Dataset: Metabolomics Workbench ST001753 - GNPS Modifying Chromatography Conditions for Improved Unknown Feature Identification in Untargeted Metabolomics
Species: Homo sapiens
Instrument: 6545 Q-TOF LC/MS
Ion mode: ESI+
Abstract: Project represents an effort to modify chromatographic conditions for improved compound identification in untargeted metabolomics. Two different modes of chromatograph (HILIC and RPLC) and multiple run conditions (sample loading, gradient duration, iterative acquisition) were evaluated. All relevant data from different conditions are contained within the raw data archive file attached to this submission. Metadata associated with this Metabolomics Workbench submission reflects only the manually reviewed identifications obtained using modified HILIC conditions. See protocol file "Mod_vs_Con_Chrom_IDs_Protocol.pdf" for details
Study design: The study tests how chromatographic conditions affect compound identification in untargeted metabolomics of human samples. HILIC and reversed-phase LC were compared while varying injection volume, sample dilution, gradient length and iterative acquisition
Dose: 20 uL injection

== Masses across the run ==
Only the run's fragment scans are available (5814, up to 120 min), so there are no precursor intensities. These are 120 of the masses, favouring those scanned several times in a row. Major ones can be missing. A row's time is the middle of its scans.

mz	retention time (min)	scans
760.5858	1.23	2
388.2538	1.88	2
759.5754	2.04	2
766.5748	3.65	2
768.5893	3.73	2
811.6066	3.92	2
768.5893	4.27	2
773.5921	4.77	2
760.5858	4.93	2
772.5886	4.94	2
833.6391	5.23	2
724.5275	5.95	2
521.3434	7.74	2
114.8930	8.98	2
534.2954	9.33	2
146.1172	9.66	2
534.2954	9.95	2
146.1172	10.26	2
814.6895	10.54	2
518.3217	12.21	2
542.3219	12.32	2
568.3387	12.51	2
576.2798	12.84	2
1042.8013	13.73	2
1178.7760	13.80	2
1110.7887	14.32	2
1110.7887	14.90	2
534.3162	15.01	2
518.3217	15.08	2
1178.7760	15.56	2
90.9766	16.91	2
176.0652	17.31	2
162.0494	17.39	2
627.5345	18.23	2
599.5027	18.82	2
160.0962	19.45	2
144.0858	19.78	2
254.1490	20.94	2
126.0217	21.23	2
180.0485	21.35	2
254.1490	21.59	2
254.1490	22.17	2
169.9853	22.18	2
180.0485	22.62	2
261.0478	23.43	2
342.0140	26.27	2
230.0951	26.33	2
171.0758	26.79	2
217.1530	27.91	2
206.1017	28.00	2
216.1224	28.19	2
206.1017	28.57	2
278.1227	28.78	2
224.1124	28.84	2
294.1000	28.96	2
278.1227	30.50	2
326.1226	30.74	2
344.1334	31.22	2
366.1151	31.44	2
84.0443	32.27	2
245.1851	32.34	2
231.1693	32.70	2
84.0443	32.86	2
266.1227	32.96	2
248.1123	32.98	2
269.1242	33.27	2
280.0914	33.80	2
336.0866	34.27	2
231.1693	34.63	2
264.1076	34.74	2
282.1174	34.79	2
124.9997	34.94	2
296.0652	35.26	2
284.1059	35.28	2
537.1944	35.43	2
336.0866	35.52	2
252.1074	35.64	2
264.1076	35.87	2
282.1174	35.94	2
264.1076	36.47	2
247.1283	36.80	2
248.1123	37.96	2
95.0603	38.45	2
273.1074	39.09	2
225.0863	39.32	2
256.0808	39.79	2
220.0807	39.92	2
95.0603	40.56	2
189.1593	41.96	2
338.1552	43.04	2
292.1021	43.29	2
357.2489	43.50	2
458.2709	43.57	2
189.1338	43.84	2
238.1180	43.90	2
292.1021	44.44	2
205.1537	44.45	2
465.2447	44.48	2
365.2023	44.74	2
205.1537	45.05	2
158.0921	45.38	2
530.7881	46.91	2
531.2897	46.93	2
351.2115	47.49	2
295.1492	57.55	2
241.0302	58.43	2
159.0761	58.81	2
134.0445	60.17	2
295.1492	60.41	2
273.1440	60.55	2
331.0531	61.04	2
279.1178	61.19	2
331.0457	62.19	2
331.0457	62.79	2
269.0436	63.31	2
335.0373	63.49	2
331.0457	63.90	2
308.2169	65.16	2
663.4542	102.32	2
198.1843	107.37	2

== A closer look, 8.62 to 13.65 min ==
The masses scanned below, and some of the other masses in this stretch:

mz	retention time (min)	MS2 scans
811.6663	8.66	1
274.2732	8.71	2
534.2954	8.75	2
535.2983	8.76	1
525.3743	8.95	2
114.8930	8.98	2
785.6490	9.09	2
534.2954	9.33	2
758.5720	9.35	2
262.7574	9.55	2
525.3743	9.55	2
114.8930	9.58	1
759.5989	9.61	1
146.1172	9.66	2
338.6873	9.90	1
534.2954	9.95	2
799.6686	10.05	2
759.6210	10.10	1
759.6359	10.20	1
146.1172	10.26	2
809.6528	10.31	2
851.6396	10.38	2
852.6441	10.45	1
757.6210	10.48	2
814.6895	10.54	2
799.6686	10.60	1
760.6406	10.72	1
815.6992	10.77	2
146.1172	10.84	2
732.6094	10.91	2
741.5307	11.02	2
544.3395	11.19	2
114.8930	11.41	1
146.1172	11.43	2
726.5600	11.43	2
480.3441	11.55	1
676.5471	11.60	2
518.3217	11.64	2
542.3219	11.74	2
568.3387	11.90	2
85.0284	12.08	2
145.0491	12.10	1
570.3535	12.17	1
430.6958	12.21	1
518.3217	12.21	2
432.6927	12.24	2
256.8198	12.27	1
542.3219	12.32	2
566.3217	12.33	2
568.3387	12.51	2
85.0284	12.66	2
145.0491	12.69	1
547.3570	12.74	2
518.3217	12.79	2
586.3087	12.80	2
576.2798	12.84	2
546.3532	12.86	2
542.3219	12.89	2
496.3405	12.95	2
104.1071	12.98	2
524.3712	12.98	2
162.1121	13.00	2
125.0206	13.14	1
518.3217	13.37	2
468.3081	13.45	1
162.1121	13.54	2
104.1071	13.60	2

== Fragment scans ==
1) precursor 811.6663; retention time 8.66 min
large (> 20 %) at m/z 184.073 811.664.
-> SM 42:3;O2, C47H91N2O6P, [M+H]+; sphingomyelin by its class-specific fragments.
Fragment ions: 811.664 = C47H92N2O6P+ (precursor) | 184.073 = C5H15NO4P+

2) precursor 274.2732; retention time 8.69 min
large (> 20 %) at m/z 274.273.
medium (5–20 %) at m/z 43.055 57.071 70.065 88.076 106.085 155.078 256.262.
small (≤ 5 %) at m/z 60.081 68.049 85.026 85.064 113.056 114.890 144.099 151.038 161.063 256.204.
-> Ion formula C16H36NO2+; adduct and structure open.
Fragment ions: 274.273 = C16H36NO2+ (precursor) | 256.262 = C16H34NO+ loss of H2O | 106.085 = C4H12NO2+ loss of C12H24 | 88.076 = C4H10NO+ loss of C12H26O | 85.064 = C5H9O+ | 70.065 = C4H8N+ | 68.049 = C4H6N+ | 60.081 = C3H10N+ | 57.071 = C4H9+ | 43.055 = C3H7+

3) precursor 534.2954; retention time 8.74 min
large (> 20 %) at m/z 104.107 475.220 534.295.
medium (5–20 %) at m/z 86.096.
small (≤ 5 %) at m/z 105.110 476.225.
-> Likely the lipid LPC 16:0 (C24H50NO7P, [M+K]+).
Fragment ions: 534.295 = C24H50KNO7P+ (precursor) | 475.220 = C21H41KO7P+ loss of C3H9N | 104.107 = C5H14NO+ | 86.096 = C5H12N+

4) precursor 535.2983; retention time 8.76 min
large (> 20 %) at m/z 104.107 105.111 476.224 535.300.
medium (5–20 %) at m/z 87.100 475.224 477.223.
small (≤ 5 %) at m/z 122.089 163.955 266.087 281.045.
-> Likely the lipid LPC 16:0 (C24H50NO7P, [M+K]+). The selected precursor is its M+1 isotope peak.

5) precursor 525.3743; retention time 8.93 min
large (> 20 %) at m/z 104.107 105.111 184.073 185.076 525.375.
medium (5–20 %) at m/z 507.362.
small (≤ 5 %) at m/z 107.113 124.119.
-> Ion formula C26H55NO7P+; adduct and structure open. Class: Glycerophospholipids. The selected precursor is its M+1 isotope peak.

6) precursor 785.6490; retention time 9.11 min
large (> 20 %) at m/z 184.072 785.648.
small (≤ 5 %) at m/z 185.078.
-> Fragments are those of a sphingomyelin. Mass fits SM 40:2;O2, C45H89N2O6P, as [M+H]+.
Fragment ions: 785.648 = C45H90N2O6P+ (precursor) | 184.072 = C5H15NO4P+

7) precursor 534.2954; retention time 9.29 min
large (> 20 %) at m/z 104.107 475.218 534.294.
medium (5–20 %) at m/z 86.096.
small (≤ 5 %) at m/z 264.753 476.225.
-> A weak lead: LPC 16:0, C24H50NO7P, [M+K]+. This scan alone may not settle the call.
Fragment ions: 534.294 = C24H50KNO7P+ (precursor) | 104.107 = C5H14NO+ | 86.096 = C5H12N+

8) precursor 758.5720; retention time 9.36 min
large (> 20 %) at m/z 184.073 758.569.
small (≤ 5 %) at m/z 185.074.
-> C42H81NO8P+; most likely C42H80NO8P as [M+H]+. No structure assigned. Class: Glycerophospholipids.
Fragment ions: 758.569 = C42H81NO8P+ (precursor) | 184.073 = C5H15NO4P+

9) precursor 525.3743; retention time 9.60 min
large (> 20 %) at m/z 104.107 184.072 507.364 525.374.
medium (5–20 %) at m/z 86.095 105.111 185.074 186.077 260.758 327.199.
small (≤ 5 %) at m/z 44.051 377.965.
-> Ion formula C26H55NO7P+; adduct and structure open. Class: Glycerophospholipids. The selected precursor is its M+1 isotope peak.

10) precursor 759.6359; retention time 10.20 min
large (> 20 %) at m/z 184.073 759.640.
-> C43H88N2O6P+; most likely C43H87N2O6P as [M+H]+. No structure assigned. Class: Sphingolipids.
Fragment ions: 759.640 = C43H88N2O6P+ (precursor) | 184.073 = C5H15NO4P+

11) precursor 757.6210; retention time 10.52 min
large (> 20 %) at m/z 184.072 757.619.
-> Lipid SM 38:2;O2 (C43H85N2O6P, [M+H]+); chains and positions are not fixed.
Fragment ions: 757.619 = C43H86N2O6P+ (precursor) | 184.072 = C5H15NO4P+

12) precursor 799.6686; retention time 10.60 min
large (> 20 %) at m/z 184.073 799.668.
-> Lipid SM 41:2;O2 (C46H91N2O6P, [M+H]+); chains and positions are not fixed.
Fragment ions: 799.668 = C46H92N2O6P+ (precursor) | 184.073 = C5H15NO4P+

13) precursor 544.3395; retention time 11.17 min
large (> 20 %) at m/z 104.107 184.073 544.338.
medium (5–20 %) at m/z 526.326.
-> Ion formula C26H52NNaO7P+; adduct and structure open. Class: Glycerophospholipids. Another ion of the same compound would help confirm this.
Fragment ions: 544.338 = C26H52NNaO7P+ (precursor) | 526.326 = C26H50NNaO6P+ loss of H2O | 104.107 = C5H14NO+

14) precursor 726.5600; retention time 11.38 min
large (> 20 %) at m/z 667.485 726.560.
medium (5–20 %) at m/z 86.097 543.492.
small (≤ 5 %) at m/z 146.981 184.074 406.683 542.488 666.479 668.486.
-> Losses from the precursor: C3H9N to 667.485. By mass alone: 86.097 C5H12N+.

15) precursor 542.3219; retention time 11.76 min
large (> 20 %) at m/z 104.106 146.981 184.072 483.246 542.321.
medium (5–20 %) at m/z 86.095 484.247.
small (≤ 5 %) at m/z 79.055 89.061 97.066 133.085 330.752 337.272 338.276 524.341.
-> Ion formula C26H50NNaO7P+; adduct and structure open. Class: Glycerophospholipids.
Fragment ions: 542.321 = C26H50NNaO7P+ (precursor) | 483.246 = C23H41NaO7P+ loss of C3H9N | 146.981 = C2H5NaO4P+ | 104.106 = C5H14NO+ | 86.095 = C5H12N+

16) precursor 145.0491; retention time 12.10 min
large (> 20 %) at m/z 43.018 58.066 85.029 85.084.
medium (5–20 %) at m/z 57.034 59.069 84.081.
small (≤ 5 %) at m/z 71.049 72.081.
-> Losses from the precursor: C2H4O2 to 85.029. By mass alone: 85.029 C4H5O2+, 57.034 C3H5O+, 43.018 C2H3O+.

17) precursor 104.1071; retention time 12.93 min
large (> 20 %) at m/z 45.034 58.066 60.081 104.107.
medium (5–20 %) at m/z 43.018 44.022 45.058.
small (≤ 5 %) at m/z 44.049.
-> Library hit: Choline; C5H14NO; [M]+; C[N+](C)(C)CCO. Compound class: Organic nitrogen compounds / Organonitrogen compounds.
Fragment ions: 104.107 = C5H14NO+ (precursor) | 60.081 = C3H10N+ protonated trimethylamine | 58.066 = C3H8N+ dimethyliminium | 45.034 = C2H5O+ loss of C3H9N | 44.049 = C2H6N+ loss of C3H8O

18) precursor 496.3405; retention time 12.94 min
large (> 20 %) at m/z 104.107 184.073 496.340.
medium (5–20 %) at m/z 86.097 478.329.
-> Lipid: LPC 16:0 (C24H50NO7P, [M+H]+). Branching and the place of the chain on the backbone are not determined.
Fragment ions: 496.340 = C24H51NO7P+ (precursor) | 478.329 = C24H49NO6P+ loss of H2O | 184.073 = C5H15NO4P+ | 104.107 = C5H14NO+ | 86.097 = C5H12N+

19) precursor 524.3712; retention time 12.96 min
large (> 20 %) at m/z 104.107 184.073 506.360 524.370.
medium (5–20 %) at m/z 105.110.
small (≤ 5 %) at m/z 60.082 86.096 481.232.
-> Lipid: LPC 18:0 (C26H54NO7P, [M+H]+). Branching and the place of the chain on the backbone are not determined.
Fragment ions: 524.370 = C26H55NO7P+ (precursor) | 506.360 = C26H53NO6P+ loss of H2O | 184.073 = C5H15NO4P+ | 104.107 = C5H14NO+ | 86.096 = C5H12N+

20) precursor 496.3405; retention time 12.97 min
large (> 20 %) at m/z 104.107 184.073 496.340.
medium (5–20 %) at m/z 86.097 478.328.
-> lysophosphatidylcholine; LPC 16:0; C24H50NO7P; [M+H]+.
Fragment ions: 496.340 = C24H51NO7P+ (precursor) | 478.328 = C24H49NO6P+ loss of H2O | 184.073 = C5H15NO4P+ | 104.107 = C5H14NO+ | 86.097 = C5H12N+

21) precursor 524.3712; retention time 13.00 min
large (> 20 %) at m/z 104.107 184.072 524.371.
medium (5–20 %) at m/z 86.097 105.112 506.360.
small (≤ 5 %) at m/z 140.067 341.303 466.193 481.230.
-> lysophosphatidylcholine; LPC 18:0; C26H54NO7P; [M+H]+. The spectrum gives chain length, not branching or attachment site.
Fragment ions: 524.371 = C26H55NO7P+ (precursor) | 506.360 = C26H53NO6P+ loss of H2O | 341.303 = C21H41O3+ loss of C5H14NO4P | 184.072 = C5H15NO4P+ | 104.107 = C5H14NO+ | 86.097 = C5H12N+

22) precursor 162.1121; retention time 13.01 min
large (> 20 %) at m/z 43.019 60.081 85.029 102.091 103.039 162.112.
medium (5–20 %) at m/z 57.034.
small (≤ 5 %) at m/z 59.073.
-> Ion formula C7H16NO3+; adduct and structure open. Class: Organonitrogen compounds.
Fragment ions: 162.112 = C7H16NO3+ (precursor) | 103.039 = C4H7O3+ loss of C3H9N | 102.091 = C5H12NO+ loss of C2H4O2 | 85.029 = C4H5O2+ | 60.081 = C3H10N+ loss of C4H6O3 | 57.034 = C3H5O+ loss of C4H11NO2 | 43.019 = C2H3O+ loss of C5H13NO2

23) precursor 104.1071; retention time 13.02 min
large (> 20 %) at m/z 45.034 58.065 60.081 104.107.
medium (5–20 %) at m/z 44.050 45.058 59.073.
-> [M]+, C5H14NO, C[N+](C)(C)CCO, Choline [level 2] Regioisomers cannot be ruled out by MS2. Class: Organic nitrogen compounds / Organonitrogen compounds.
Fragment ions: 104.107 = C5H14NO+ (precursor) | 60.081 = C3H10N+ protonated trimethylamine | 58.065 = C3H8N+ dimethyliminium | 45.034 = C2H5O+ loss of C3H9N | 44.050 = C2H6N+ loss of C3H8O

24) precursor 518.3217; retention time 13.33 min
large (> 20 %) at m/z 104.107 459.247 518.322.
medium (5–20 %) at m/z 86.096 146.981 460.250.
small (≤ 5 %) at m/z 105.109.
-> C24H50NO7P, seen as [M+Na]+: LPC 16:0. (lysophosphatidylcholine).
Fragment ions: 518.322 = C24H50NNaO7P+ (precursor) | 459.247 = C21H41NaO7P+ loss of C3H9N | 146.981 = C2H5NaO4P+ | 104.107 = C5H14NO+ | 86.096 = C5H12N+

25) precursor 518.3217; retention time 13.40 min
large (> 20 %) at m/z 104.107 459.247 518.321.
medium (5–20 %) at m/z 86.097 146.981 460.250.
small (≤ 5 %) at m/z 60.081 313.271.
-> LPC 16:0, C24H50NO7P, [M+Na]+ (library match). The spectrum gives chain length, not branching or attachment site. Belongs to lysophosphatidylcholine.
Fragment ions: 518.321 = C24H50NNaO7P+ (precursor) | 459.247 = C21H41NaO7P+ loss of C3H9N | 146.981 = C2H5NaO4P+ | 104.107 = C5H14NO+ | 86.097 = C5H12N+

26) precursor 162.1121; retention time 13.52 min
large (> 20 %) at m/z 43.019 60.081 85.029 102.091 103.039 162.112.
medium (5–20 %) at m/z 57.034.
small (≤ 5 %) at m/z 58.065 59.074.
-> Ion formula C7H16NO3+; adduct and structure open. Class: Organonitrogen compounds.
Fragment ions: 162.112 = C7H16NO3+ (precursor) | 103.039 = C4H7O3+ loss of C3H9N | 102.091 = C5H12NO+ loss of C2H4O2 | 85.029 = C4H5O2+ | 60.081 = C3H10N+ loss of C4H6O3 | 57.034 = C3H5O+ loss of C4H11NO2 | 43.019 = C2H3O+ loss of C5H13NO2

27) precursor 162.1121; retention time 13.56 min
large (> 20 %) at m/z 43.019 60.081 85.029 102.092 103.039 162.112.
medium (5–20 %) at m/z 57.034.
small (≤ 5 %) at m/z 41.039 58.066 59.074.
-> Ion formula C7H16NO3+; adduct and structure open. Class: Organonitrogen compounds.
Fragment ions: 162.112 = C7H16NO3+ (precursor) | 103.039 = C4H7O3+ loss of C3H9N | 102.092 = C5H12NO+ loss of C2H4O2 | 85.029 = C4H5O2+ | 60.081 = C3H10N+ loss of C4H6O3 | 57.034 = C3H5O+ loss of C4H11NO2 | 43.019 = C2H3O+ loss of C5H13NO2

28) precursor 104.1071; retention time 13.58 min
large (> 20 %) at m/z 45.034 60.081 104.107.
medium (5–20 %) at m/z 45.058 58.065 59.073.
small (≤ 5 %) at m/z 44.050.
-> Choline, C5H14NO, [M]+, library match (level 2). SMILES C[N+](C)(C)CCO. (Organic nitrogen compounds / Organonitrogen compounds).
Fragment ions: 104.107 = C5H14NO+ (precursor) | 60.081 = C3H10N+ protonated trimethylamine | 58.065 = C3H8N+ dimethyliminium | 45.034 = C2H5O+ loss of C3H9N

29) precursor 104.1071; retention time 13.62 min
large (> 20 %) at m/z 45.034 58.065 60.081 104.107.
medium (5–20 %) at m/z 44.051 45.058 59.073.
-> [M]+ of Choline (C5H14NO); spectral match. C[N+](C)(C)CCO No standard was run, so an isomer is possible. Compound class: Organonitrogen compounds.
Fragment ions: 104.107 = C5H14NO+ (precursor) | 60.081 = C3H10N+ protonated trimethylamine | 58.065 = C3H8N+ dimethyliminium | 45.034 = C2H5O+ loss of C3H9N

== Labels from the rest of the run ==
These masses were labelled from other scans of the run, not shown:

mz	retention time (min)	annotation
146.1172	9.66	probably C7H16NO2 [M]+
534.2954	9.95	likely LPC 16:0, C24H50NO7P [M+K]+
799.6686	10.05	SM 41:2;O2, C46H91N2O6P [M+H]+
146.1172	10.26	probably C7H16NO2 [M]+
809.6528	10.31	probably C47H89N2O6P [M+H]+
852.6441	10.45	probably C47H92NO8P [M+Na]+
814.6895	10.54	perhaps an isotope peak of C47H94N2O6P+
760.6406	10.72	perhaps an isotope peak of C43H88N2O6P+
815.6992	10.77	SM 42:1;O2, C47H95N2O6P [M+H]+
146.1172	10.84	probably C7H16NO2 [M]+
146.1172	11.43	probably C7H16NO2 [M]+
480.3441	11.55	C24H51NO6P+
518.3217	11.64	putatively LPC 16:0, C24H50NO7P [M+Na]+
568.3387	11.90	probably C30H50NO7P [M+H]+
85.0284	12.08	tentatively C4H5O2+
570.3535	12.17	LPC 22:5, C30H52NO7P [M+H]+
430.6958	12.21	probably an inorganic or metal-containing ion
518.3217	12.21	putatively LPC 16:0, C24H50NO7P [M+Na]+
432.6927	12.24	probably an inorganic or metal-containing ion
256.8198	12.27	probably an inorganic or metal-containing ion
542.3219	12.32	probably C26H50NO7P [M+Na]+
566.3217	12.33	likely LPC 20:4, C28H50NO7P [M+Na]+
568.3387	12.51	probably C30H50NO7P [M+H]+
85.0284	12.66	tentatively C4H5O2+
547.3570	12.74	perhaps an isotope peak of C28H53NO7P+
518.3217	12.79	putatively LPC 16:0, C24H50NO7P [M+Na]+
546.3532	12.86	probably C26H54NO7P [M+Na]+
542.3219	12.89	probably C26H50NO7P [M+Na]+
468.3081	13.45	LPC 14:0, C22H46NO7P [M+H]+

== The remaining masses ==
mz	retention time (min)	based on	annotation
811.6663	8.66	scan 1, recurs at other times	SM 42:3;O2, C47H91N2O6P [M+H]+ (perhaps background, or a peak's tail)
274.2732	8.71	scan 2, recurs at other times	C16H36NO2+ (perhaps background, or a peak's tail)
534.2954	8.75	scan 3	likely LPC 16:0, C24H50NO7P [M+K]+
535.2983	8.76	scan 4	perhaps an isotope peak of C24H50KNO7P+
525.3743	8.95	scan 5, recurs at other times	perhaps an isotope peak of C26H55NO7P+ (perhaps background, or a peak's tail)
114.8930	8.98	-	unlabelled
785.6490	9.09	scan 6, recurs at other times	SM 40:2;O2, C45H89N2O6P [M+H]+ (perhaps background, or a peak's tail)
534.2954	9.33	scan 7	tentatively LPC 16:0, C24H50NO7P [M+K]+
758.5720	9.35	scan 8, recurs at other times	probably C42H80NO8P [M+H]+ (perhaps background, or a peak's tail)
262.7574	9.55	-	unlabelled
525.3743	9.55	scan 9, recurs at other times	perhaps an isotope peak of C26H55NO7P+ (perhaps background, or a peak's tail)
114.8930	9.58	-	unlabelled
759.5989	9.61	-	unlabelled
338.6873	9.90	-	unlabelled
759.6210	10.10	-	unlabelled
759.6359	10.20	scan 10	probably C43H87N2O6P [M+H]+
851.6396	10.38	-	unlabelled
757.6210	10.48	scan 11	SM 38:2;O2, C43H85N2O6P [M+H]+
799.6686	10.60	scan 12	SM 41:2;O2, C46H91N2O6P [M+H]+
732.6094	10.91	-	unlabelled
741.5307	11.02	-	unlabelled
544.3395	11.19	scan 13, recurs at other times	probably C26H52NNaO7P+ (perhaps background, or a peak's tail)
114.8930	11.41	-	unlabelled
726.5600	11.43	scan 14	unlabelled
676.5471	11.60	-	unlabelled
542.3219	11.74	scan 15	C26H50NNaO7P+
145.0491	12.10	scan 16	unlabelled
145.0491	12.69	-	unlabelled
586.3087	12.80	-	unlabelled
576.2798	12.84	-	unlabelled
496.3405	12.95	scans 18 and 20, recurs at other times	LPC 16:0, C24H50NO7P [M+H]+ (perhaps background, or a peak's tail)
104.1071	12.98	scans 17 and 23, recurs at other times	putatively Choline, C5H14NO [M]+ (perhaps background, or a peak's tail)
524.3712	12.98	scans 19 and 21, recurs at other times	LPC 18:0, C26H54NO7P [M+H]+ (perhaps background, or a peak's tail)
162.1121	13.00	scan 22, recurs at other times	C7H16NO3+ (perhaps background, or a peak's tail)
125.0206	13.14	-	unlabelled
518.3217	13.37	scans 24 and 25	putatively LPC 16:0, C24H50NO7P [M+Na]+
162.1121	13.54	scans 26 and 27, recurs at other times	C7H16NO3+ (perhaps background, or a peak's tail)
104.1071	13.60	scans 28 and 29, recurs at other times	putatively Choline, C5H14NO [M]+ (perhaps background, or a peak's tail)